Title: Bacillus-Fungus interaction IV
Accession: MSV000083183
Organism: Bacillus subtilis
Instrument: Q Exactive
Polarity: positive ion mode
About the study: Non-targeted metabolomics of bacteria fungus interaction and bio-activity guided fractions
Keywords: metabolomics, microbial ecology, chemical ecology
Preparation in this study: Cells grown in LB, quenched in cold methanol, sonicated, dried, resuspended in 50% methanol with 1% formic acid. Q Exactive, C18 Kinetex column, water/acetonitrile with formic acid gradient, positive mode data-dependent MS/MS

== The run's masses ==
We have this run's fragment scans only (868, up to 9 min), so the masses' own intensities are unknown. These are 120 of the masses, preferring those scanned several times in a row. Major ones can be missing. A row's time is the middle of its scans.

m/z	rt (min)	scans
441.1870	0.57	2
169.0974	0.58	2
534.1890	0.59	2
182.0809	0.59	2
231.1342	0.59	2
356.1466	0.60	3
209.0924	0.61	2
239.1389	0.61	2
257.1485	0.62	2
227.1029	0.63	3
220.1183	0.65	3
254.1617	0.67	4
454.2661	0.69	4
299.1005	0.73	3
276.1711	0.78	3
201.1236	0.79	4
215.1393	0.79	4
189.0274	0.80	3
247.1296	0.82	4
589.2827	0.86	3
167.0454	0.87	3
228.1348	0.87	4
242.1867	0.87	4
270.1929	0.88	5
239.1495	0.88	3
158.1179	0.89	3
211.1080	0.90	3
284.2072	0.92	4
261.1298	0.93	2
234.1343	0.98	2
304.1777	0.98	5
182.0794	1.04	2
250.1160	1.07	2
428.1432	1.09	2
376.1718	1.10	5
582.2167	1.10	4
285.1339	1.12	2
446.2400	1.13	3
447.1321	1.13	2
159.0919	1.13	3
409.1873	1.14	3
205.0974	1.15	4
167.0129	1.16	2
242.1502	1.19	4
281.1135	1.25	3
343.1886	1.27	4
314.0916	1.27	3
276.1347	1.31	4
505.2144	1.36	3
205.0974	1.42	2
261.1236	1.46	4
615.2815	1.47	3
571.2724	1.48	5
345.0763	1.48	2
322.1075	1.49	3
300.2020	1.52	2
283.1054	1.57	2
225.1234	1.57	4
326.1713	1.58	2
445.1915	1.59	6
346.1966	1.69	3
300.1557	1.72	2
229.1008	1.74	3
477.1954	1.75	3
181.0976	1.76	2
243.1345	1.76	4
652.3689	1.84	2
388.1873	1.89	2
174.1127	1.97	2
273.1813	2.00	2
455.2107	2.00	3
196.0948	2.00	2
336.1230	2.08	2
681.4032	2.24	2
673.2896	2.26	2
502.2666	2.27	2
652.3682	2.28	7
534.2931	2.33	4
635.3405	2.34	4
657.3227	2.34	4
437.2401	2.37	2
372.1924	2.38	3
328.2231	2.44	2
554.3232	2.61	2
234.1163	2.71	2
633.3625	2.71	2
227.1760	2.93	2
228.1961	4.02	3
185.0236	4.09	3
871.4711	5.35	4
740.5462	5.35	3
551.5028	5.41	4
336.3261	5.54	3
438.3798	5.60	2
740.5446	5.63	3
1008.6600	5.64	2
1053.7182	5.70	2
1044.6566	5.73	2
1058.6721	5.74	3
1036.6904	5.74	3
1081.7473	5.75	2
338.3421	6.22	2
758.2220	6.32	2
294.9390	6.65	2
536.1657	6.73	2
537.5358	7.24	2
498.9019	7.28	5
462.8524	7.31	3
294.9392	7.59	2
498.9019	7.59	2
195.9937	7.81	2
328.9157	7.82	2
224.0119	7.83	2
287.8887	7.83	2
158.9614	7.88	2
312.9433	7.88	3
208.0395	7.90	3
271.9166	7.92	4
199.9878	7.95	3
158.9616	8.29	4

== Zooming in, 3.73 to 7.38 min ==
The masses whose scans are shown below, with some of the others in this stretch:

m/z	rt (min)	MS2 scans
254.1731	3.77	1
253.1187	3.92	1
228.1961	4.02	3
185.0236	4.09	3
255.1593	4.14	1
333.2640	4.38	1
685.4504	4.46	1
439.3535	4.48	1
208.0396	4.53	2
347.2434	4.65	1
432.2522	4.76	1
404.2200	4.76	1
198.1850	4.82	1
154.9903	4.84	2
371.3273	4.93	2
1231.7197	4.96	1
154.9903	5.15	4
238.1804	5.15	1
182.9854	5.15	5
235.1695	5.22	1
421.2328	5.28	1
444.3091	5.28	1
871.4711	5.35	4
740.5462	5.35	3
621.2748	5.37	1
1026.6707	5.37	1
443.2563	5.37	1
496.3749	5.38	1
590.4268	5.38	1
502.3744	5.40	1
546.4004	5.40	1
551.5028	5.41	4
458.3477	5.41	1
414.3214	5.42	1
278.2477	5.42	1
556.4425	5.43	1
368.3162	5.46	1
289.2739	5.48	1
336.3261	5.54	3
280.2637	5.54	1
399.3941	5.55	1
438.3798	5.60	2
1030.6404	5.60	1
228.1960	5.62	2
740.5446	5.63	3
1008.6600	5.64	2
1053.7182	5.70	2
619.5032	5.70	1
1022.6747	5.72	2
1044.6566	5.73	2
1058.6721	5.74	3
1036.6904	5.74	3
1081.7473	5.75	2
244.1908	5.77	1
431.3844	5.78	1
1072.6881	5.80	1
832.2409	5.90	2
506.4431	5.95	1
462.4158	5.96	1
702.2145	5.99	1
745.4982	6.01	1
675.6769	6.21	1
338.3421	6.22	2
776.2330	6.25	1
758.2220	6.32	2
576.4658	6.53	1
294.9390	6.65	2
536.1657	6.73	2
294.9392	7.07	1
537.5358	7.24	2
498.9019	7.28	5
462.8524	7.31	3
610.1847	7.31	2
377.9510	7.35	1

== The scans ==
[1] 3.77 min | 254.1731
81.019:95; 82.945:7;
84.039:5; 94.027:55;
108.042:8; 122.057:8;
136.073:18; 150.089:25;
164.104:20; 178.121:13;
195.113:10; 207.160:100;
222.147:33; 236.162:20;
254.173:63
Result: Ion formula probably C12H25NNaO3+.
Annotated peaks: 94.027 = C3H5NNaO+; 108.042 = C4H7NNaO+; 122.057 = C5H9NNaO+; 136.073 = C6H11NNaO+; 150.089 = C7H13NNaO+; 164.104 = C8H15NNaO+; 178.121 = C9H17NNaO+; 222.147 = C11H21NNaO2+; 236.162 = C12H23NNaO2+; 254.173 = C12H25NNaO3+ (precursor)

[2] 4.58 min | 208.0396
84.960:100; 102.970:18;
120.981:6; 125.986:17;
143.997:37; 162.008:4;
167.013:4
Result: Probably not a sample metabolite as such: calcium adduct ion, CaC7H10N3O2+.

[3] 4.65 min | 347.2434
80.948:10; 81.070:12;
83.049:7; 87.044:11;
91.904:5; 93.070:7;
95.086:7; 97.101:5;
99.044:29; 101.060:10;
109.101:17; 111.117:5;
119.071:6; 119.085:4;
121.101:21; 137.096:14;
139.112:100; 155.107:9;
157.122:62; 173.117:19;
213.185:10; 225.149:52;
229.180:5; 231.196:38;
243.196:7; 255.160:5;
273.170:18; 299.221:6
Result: C18H35O6+; most likely C18H34O6 as [M+H]+. No structure assigned.
Annotated peaks: 81.070 = C6H9+; 83.049 = C5H7O+; 87.044 = C4H7O2+; 93.070 = C7H9+; 95.086 = C7H11+; 97.101 = C7H13+; 99.044 = C5H7O2+; 101.060 = C5H9O2+; 109.101 = C8H13+; 111.117 = C8H15+; 119.071 = C5H11O3+; 119.085 = C9H11+; 121.101 = C9H13+; 137.096 = C9H13O+; 139.112 = C9H15O+; 155.107 = C9H15O2+; 157.122 = C9H17O2+; 173.117 = C9H17O3+; 213.185 = C13H25O2+; 229.180 = C13H25O3+; 231.196 = C13H27O3+; 243.196 = C14H27O3+; 273.170 = C14H25O5+; 299.221 = C17H31O4+

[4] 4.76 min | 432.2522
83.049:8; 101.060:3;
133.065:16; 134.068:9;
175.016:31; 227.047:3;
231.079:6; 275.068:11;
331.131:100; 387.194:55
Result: Ion formula probably C28H34NO3+. This scan alone may not settle the call.

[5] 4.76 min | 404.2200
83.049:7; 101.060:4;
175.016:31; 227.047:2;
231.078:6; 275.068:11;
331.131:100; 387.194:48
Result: Likely metal adduct ion.

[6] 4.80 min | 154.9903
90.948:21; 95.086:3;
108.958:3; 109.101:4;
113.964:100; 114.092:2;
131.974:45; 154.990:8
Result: Probably not a sample metabolite as such: iron adduct ion, FeC4H7N2O+.

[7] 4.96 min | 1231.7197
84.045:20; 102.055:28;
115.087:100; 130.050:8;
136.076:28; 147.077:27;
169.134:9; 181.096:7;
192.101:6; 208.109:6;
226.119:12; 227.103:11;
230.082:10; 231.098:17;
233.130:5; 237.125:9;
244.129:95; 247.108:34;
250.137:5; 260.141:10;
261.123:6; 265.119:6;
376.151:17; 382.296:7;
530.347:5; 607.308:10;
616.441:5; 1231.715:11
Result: Small ions: 147.077 C5H11N2O3+, 136.076 C8H10NO+, 130.050 C5H8NO3+, 115.087 C5H11N2O+, 102.055 C4H8NO2+, 84.045 C4H6NO+.

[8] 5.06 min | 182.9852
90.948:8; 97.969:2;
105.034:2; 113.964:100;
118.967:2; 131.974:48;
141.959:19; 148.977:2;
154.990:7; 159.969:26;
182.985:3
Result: Likely inorganic or metal-containing ion.

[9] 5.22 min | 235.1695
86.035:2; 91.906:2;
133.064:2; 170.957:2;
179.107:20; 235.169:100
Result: C15H23O2+; most likely C15H22O2 as [M+H]+. No structure assigned.
Annotated peaks: 133.064 = C9H9O+; 179.107 = C11H15O2+; 235.169 = C15H23O2+ (precursor)

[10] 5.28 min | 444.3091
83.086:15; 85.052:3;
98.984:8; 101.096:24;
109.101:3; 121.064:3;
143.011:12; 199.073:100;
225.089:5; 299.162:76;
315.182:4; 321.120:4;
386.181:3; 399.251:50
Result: C20H47NO7P+; most likely C20H43O7P as [M+NH4]+. No structure assigned.
Structure candidates for C20H43O7P [M+NH4]+, most likely first: CCCCCCOCCOP(=O)(OCCOCCCC)OCCOCCCC (in silico), p=0.10; something else, p=0.90
Annotated peaks: 83.086 = C6H11+; 98.984 = H4O4P+; 101.096 = C6H13O+; 143.011 = C2H8O5P+; 199.073 = C6H16O5P+; 225.089 = C8H18O5P+; 299.162 = C12H28O6P+; 399.251 = C18H40O7P+

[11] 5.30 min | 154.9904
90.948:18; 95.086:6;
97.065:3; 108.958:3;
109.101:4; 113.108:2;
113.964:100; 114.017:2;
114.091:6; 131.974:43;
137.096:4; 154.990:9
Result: Probably not a sample metabolite as such: iron adduct ion, FeC4H7N2O+.

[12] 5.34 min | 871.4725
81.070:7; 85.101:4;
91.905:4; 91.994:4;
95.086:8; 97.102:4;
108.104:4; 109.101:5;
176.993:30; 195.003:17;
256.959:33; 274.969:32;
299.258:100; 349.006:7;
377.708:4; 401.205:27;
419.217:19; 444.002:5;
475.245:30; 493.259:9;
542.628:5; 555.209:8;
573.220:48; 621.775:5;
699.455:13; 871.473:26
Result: Small ions: 109.101 C8H13+, 95.086 C7H11+, 81.070 C6H9+.

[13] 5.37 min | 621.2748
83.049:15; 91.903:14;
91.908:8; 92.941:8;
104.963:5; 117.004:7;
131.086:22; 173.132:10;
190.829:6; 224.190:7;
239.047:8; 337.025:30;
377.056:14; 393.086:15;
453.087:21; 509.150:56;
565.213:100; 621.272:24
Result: Losses from the precursor: C4H8 to 565.213. Small ions: 173.132 C13H17+, 131.086 C10H11+, 83.049 C5H7O+.

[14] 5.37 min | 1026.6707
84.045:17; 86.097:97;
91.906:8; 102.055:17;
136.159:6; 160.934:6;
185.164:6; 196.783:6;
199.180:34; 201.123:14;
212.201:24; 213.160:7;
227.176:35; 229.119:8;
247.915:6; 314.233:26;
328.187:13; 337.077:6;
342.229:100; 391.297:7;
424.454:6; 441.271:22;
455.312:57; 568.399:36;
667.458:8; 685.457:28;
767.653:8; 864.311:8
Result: C51H92N7O14+; most likely C51H91N7O14 as [M+H]+. No structure assigned. Class: Carboxylic acids and derivatives.
Structure candidates for C51H91N7O14 [M+H]+, most likely first: CC(C)CCCCCCCC(O)CC(=O)NC(CCC(=O)O)C(=O)NC(CC(C)C)C(=O)NC(CC(C)C)C(=O)NC(C(=O)NC(CC(=O)O)C(=O)NC(CC(C)C)C(=O)NC(CC(C)C)C(=O)O)C(C)C, p=0.28; something else, p=0.72
Annotated peaks: 84.045 = C4H6NO+; 86.097 = C5H12N+; 102.055 = C4H8NO2+; 185.164 = C10H21N2O+; 199.180 = C11H23N2O+; 201.123 = C9H17N2O3+; 212.201 = C13H26NO+; 213.160 = C11H21N2O2+; 227.176 = C12H23N2O2+; 391.297 = C23H39N2O3+; 424.454 = C28H58NO+

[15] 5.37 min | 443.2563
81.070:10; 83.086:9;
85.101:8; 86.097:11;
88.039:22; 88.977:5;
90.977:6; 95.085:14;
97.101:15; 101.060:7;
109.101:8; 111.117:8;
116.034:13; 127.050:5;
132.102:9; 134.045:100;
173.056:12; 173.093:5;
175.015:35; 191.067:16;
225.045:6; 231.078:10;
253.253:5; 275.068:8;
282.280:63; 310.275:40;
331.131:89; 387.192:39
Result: Losses from the precursor: C4H8 to 387.192. Small ions: 116.034 C4H6NO3+, 111.117 C8H15+, 109.101 C8H13+, 101.060 C5H9O2+, 97.101 C7H13+, 95.085 C7H11+, 88.039 C3H6NO2+, 86.097 C5H12N+, 85.101 C6H13+, 83.086 C6H11+, 81.070 C6H9+.

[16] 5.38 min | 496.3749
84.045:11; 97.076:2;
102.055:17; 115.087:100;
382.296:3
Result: Ion formula probably C27H50N3O5+.
Annotated peaks: 84.045 = C4H6NO+; 102.055 = C4H8NO2+; 115.087 = C5H11N2O+

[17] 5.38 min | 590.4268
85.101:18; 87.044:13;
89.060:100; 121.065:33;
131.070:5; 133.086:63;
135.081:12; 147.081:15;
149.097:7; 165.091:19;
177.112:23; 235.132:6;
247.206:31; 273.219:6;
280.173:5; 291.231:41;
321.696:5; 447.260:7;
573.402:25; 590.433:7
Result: [M+NH4]+ of C31H56O9; a weak lead is CCCCCCCCCc1ccc(OCCOCCOCCOCCOCCOCCOCCOCCO)cc1 or something close to it.
Structure candidates for C31H56O9 [M+NH4]+, most likely first: CCCCCCCCCc1ccc(OCCOCCOCCOCCOCCOCCOCCOCCO)cc1, p=0.30; CCCCCCC(C)(C)c1ccc(OCCOCCOCCOCCOCCOCCOCCOCCO)cc1, p=0.20; something else, p=0.50
Annotated peaks: 85.101 = C6H13+; 87.044 = C4H7O2+; 121.065 = C8H9O+; 131.070 = C6H11O3+; 135.081 = C9H11O+; 147.081 = C10H11O+; 149.097 = C10H13O+; 165.091 = C10H13O2+; 235.132 = C14H19O3+; 247.206 = C17H27O+; 291.231 = C19H31O2+; 447.260 = C22H39O9+; 573.402 = C31H57O9+; 590.433 = C31H60NO9+ (precursor)

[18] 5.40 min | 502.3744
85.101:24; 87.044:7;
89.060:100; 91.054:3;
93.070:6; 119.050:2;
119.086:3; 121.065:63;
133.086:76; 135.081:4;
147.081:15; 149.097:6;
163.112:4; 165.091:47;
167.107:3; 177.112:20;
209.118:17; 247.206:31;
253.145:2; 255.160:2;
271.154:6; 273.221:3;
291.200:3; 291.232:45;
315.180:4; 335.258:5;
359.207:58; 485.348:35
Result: C27H52NO7+; most likely C27H48O7 as [M+NH4]+. No structure assigned.
Structure candidates for C27H48O7 [M+NH4]+, most likely first: CCCCCCC(C)(C)c1ccc(OCCOCCOCCOCCOCCOCCO)cc1, p=0.21; CCCCCCCCCc1ccc(OCCOCCOCCOCCOCCOCCO)cc1, p=0.14; something else, p=0.65
Annotated peaks: 85.101 = C6H13+; 87.044 = C4H7O2+; 93.070 = C7H9+; 121.065 = C8H9O+; 135.081 = C9H11O+; 147.081 = C10H11O+; 149.097 = C10H13O+; 163.112 = C11H15O+; 165.091 = C10H13O2+; 209.118 = C12H17O3+; 247.206 = C17H27O+; 271.154 = C14H23O5+; 315.180 = C16H27O6+; 359.207 = C18H31O7+; 485.348 = C27H49O7+

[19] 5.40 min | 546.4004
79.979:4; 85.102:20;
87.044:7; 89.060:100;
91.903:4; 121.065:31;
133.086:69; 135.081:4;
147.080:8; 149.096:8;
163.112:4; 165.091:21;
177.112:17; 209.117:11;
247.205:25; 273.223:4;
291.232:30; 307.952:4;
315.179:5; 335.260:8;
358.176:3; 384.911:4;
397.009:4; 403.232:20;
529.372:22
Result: [M+NH4]+ of C29H52O8; a weak lead is CCCCCCCCCc1ccc(OCCOCCOCCOCCOCCOCCOCCO)cc1 or something close to it.
Structure candidates for C29H52O8 [M+NH4]+, most likely first: CCCCCCCCCc1ccc(OCCOCCOCCOCCOCCOCCOCCO)cc1, p=0.22; CCCCCCC(C)(C)c1ccc(OCCOCCOCCOCCOCCOCCOCCO)cc1, p=0.18; something else, p=0.60
Annotated peaks: 85.102 = C6H13+; 87.044 = C4H7O2+; 121.065 = C8H9O+; 147.080 = C10H11O+; 149.096 = C10H13O+; 163.112 = C11H15O+; 165.091 = C10H13O2+; 209.117 = C12H17O3+; 247.205 = C17H27O+; 291.232 = C19H31O2+; 315.179 = C16H27O6+; 403.232 = C20H35O8+; 529.372 = C29H53O8+

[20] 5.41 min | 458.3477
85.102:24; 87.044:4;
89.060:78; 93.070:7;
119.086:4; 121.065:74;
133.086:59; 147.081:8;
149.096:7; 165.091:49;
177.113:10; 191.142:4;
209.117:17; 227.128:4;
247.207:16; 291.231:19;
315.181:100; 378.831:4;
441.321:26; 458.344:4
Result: C25H48NO6+; most likely C25H44O6 as [M+NH4]+. No structure assigned. Class: Benzene and substituted derivatives.
Structure candidates for C25H44O6 [M+NH4]+, most likely first: CCCCCCC(C)(C)c1ccc(OCCOCCOCCOCCOCCO)cc1, p=0.28; CCCCCCCCCc1ccc(OCCOCCOCCOCCOCCO)cc1, p=0.14; something else, p=0.58
Annotated peaks: 85.102 = C6H13+; 87.044 = C4H7O2+; 93.070 = C7H9+; 119.086 = C9H11+; 121.065 = C8H9O+; 147.081 = C10H11O+; 149.096 = C10H13O+; 165.091 = C10H13O2+; 209.117 = C12H17O3+; 247.207 = C17H27O+; 315.181 = C16H27O6+; 441.321 = C25H45O6+; 458.344 = C25H48NO6+ (precursor)

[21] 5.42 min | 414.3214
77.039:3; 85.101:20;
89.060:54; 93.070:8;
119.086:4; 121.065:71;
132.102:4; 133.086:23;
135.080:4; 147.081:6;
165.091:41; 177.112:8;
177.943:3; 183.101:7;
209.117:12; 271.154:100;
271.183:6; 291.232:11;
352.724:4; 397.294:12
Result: C23H44NO5+; most likely C23H40O5 as [M+NH4]+. No structure assigned.
Annotated peaks: 85.101 = C6H13+; 93.070 = C7H9+; 121.065 = C8H9O+; 135.080 = C9H11O+; 147.081 = C10H11O+; 165.091 = C10H13O2+; 183.101 = C10H15O3+; 209.117 = C12H17O3+; 271.154 = C14H23O5+; 397.294 = C23H41O5+

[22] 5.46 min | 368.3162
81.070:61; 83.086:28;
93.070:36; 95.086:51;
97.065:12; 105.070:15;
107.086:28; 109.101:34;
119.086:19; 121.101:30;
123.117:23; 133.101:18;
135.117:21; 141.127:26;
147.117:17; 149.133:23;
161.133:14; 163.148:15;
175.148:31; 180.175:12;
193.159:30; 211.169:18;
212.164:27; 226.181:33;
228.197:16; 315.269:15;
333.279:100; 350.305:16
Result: Tentatively the lipid FA 20:1 amide of glycine (C22H41NO3, [M+H]+).
Annotated peaks: 81.070 = C6H9+; 83.086 = C6H11+; 93.070 = C7H9+; 95.086 = C7H11+; 97.065 = C6H9O+; 105.070 = C8H9+; 107.086 = C8H11+; 109.101 = C8H13+; 119.086 = C9H11+; 121.101 = C9H13+; 123.117 = C9H15+; 133.101 = C10H13+; 135.117 = C10H15+; 141.127 = C9H17O+; 147.117 = C11H15+; 149.133 = C11H17+; 161.133 = C12H17+; 163.148 = C12H19+; 175.148 = C13H19+; 180.175 = C12H22N+; 193.159 = C13H21O+; 211.169 = C13H23O2+; 212.164 = C12H22NO2+; 226.181 = C13H24NO2+; 228.197 = C13H26NO2+; 315.269 = C22H35O+; 333.279 = C22H37O2+; 350.305 = C22H40NO2+

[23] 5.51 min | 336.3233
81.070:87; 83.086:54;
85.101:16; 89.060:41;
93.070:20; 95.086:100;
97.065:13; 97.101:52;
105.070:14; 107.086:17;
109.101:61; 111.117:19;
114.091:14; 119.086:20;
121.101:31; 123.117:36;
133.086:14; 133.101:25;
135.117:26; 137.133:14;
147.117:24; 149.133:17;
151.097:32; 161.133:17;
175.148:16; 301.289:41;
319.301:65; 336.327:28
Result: Small ions: 135.117 C10H15+, 133.101 C10H13+, 123.117 C9H15+, 121.101 C9H13+, 119.086 C9H11+, 114.091 C6H12NO+, 111.117 C8H15+, 109.101 C8H13+, 107.086 C8H11+, 105.070 C8H9+, 97.101 C7H13+, 95.086 C7H11+, 93.070 C7H9+, 89.060 C4H9O2+, 85.101 C6H13+, 83.086 C6H11+, 81.070 C6H9+.

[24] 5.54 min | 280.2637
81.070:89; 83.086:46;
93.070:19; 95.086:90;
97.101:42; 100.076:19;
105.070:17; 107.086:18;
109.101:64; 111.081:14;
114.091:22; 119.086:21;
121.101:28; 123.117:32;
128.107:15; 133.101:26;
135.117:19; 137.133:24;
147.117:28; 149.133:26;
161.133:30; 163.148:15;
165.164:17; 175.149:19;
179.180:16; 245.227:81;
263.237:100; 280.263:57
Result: Likely the lipid FA 18:2 amide (C18H33NO, [M+H]+).
Annotated peaks: 81.070 = C6H9+; 83.086 = C6H11+; 93.070 = C7H9+; 95.086 = C7H11+; 97.101 = C7H13+; 100.076 = C5H10NO+; 105.070 = C8H9+; 107.086 = C8H11+; 109.101 = C8H13+; 111.081 = C7H11O+; 114.091 = C6H12NO+; 119.086 = C9H11+; 121.101 = C9H13+; 123.117 = C9H15+; 128.107 = C7H14NO+; 133.101 = C10H13+; 135.117 = C10H15+; 137.133 = C10H17+; 147.117 = C11H15+; 149.133 = C11H17+; 163.148 = C12H19+; 165.164 = C12H21+; 179.180 = C13H23+; 245.227 = C18H29+; 263.237 = C18H31O+; 280.263 = C18H34NO+ (precursor)

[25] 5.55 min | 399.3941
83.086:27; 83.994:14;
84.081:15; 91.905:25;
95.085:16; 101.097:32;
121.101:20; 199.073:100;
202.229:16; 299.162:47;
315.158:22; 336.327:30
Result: Small ions: 121.101 C9H13+, 101.097 C6H13O+, 95.085 C7H11+, 84.081 C5H10N+, 83.086 C6H11+.

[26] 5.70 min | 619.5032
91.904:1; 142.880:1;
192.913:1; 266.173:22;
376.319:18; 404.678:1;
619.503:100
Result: Ion formula probably C35H68N2NaO5+. This ion alone may not settle the call.
Annotated peaks: 266.173 = C13H25NNaO3+; 376.319 = C22H43NNaO2+; 619.503 = C35H68N2NaO5+ (precursor)

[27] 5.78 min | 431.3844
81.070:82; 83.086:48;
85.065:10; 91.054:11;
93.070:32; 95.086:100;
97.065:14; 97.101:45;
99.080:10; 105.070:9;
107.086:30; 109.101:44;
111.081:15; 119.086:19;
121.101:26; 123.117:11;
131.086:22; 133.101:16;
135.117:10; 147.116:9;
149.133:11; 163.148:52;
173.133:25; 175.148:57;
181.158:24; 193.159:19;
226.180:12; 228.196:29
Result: Ranked ion formulas (unconfirmed): C24H51N2O4+, score 0.67. Assuming C24H51N2O4+: assigned product ions: 228.196 C13H26NO2+, 226.180 C13H24NO2+, 193.159 C13H21O+, 181.158 C12H21O+, 175.148 C13H19+, 173.133 C13H17+, 163.148 C12H19+, 149.133 C11H17+, 147.116 C11H15+, 135.117 C10H15+, 133.101 C10H13+, 131.086 C10H11+, 123.117 C9H15+, 121.101 C9H13+, 119.086 C9H11+, 111.081 C7H11O+, 109.101 C8H13+, 107.086 C8H11+, 105.070 C8H9+, 99.080 C6H11O+, 97.101 C7H13+, 97.065 C6H9O+, 95.086 C7H11+, 93.070 C7H9+, 91.054 C7H7+, 85.065 C5H9O+, 83.086 C6H11+, 81.070 C6H9+.

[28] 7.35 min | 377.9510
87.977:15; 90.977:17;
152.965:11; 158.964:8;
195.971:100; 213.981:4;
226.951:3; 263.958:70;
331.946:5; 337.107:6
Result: Likely inorganic or metal-containing ion.

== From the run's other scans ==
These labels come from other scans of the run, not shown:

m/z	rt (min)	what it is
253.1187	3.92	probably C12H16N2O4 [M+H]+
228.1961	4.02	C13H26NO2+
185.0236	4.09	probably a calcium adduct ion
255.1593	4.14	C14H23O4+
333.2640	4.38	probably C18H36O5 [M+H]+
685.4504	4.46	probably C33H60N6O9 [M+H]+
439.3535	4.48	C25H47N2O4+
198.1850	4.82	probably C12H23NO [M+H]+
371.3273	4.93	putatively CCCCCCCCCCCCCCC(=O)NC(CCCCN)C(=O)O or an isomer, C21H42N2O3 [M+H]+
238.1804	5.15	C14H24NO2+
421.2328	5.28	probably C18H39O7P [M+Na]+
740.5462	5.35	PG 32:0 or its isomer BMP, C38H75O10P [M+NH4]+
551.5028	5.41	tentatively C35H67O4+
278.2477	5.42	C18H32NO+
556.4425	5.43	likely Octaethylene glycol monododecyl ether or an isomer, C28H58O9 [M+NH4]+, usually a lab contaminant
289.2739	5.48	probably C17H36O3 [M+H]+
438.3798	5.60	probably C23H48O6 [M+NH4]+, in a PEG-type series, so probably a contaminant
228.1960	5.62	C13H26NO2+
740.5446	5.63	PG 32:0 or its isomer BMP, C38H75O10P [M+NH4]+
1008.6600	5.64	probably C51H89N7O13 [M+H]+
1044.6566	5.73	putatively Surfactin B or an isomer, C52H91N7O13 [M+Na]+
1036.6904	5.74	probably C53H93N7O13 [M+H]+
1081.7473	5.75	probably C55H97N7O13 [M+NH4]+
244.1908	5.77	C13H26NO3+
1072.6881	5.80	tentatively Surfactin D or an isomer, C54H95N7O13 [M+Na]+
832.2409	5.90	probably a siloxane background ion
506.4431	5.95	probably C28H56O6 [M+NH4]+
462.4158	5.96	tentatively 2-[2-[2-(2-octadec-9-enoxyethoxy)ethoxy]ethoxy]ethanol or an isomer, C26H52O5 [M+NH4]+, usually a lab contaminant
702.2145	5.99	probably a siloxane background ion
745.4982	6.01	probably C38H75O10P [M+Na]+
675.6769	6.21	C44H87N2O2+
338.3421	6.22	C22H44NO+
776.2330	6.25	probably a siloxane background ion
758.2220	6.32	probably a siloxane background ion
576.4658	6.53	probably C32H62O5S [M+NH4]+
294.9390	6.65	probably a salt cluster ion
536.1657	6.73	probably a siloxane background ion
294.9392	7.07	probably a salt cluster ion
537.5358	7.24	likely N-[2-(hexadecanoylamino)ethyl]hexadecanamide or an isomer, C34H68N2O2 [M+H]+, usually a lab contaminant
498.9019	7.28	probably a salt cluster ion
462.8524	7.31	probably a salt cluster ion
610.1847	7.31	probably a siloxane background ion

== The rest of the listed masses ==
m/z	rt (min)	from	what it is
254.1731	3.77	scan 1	tentatively C12H25NNaO3+
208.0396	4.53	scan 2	probably a calcium adduct ion
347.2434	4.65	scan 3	probably C18H34O6 [M+H]+
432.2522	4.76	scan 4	tentatively C28H34NO3+
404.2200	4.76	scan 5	probably a metal adduct ion
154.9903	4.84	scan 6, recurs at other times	probably an iron adduct ion (perhaps background, or a peak's tail)
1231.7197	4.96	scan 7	unknown
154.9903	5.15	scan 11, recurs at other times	probably an iron adduct ion (perhaps background, or a peak's tail)
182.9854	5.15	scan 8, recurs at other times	probably an inorganic or metal-containing ion (perhaps background, or a peak's tail)
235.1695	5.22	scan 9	probably C15H22O2 [M+H]+
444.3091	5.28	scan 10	probably C20H43O7P [M+NH4]+
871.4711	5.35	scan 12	unknown
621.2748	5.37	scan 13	unknown
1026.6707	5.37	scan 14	probably C51H91N7O14 [M+H]+
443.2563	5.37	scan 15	unknown
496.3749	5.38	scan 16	tentatively C27H50N3O5+
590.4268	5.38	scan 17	tentatively CCCCCCCCCc1ccc(OCCOCCOCCOCCOCCOCCOCCOCCO)cc1 or an isomer, C31H56O9 [M+NH4]+, usually a lab contaminant
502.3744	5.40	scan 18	probably C27H48O7 [M+NH4]+, in a PEG-type series, so probably a contaminant
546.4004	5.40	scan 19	tentatively CCCCCCCCCc1ccc(OCCOCCOCCOCCOCCOCCOCCO)cc1 or an isomer, C29H52O8 [M+NH4]+, usually a lab contaminant
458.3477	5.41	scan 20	probably C25H44O6 [M+NH4]+, in a PEG-type series, so probably a contaminant
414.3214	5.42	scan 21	probably C23H40O5 [M+NH4]+, in a PEG-type series, so probably a contaminant
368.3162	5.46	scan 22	tentatively FA 20:1 amide of glycine, C22H41NO3 [M+H]+
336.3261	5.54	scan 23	unknown
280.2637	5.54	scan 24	likely FA 18:2 amide, C18H33NO [M+H]+
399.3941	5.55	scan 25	unknown
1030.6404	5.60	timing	probably [M+Na]+ of the molecule that gives 1008.6600 (C51H89N7O13)
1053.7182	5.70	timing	probably [M+NH4]+ of the molecule that gives 1036.6904 (C53H93N7O13)
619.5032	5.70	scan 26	tentatively C35H68N2NaO5+
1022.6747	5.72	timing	probably [M+H]+ of the molecule that gives 1044.6566 (putatively Surfactin B or an isomer)
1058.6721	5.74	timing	probably [M+Na]+ of the molecule that gives 1036.6904 (C53H93N7O13)
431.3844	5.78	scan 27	unknown
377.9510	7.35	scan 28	probably an inorganic or metal-containing ion

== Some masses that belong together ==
- At 5.64 min, 2 masses probably come from one molecule, C51H89N7O13: 1008.6600 [M+H]+ and 1030.6404 [M+Na]+.
- At 5.73 min, 2 masses probably come from one molecule, putatively Surfactin B or an isomer (C52H91N7O13): 1044.6566 [M+Na]+ and 1022.6747 [M+H]+.
- At 5.74 min, 3 masses probably come from one molecule, C53H93N7O13: 1036.6904 [M+H]+, 1058.6721 [M+Na]+ and 1053.7182 [M+NH4]+.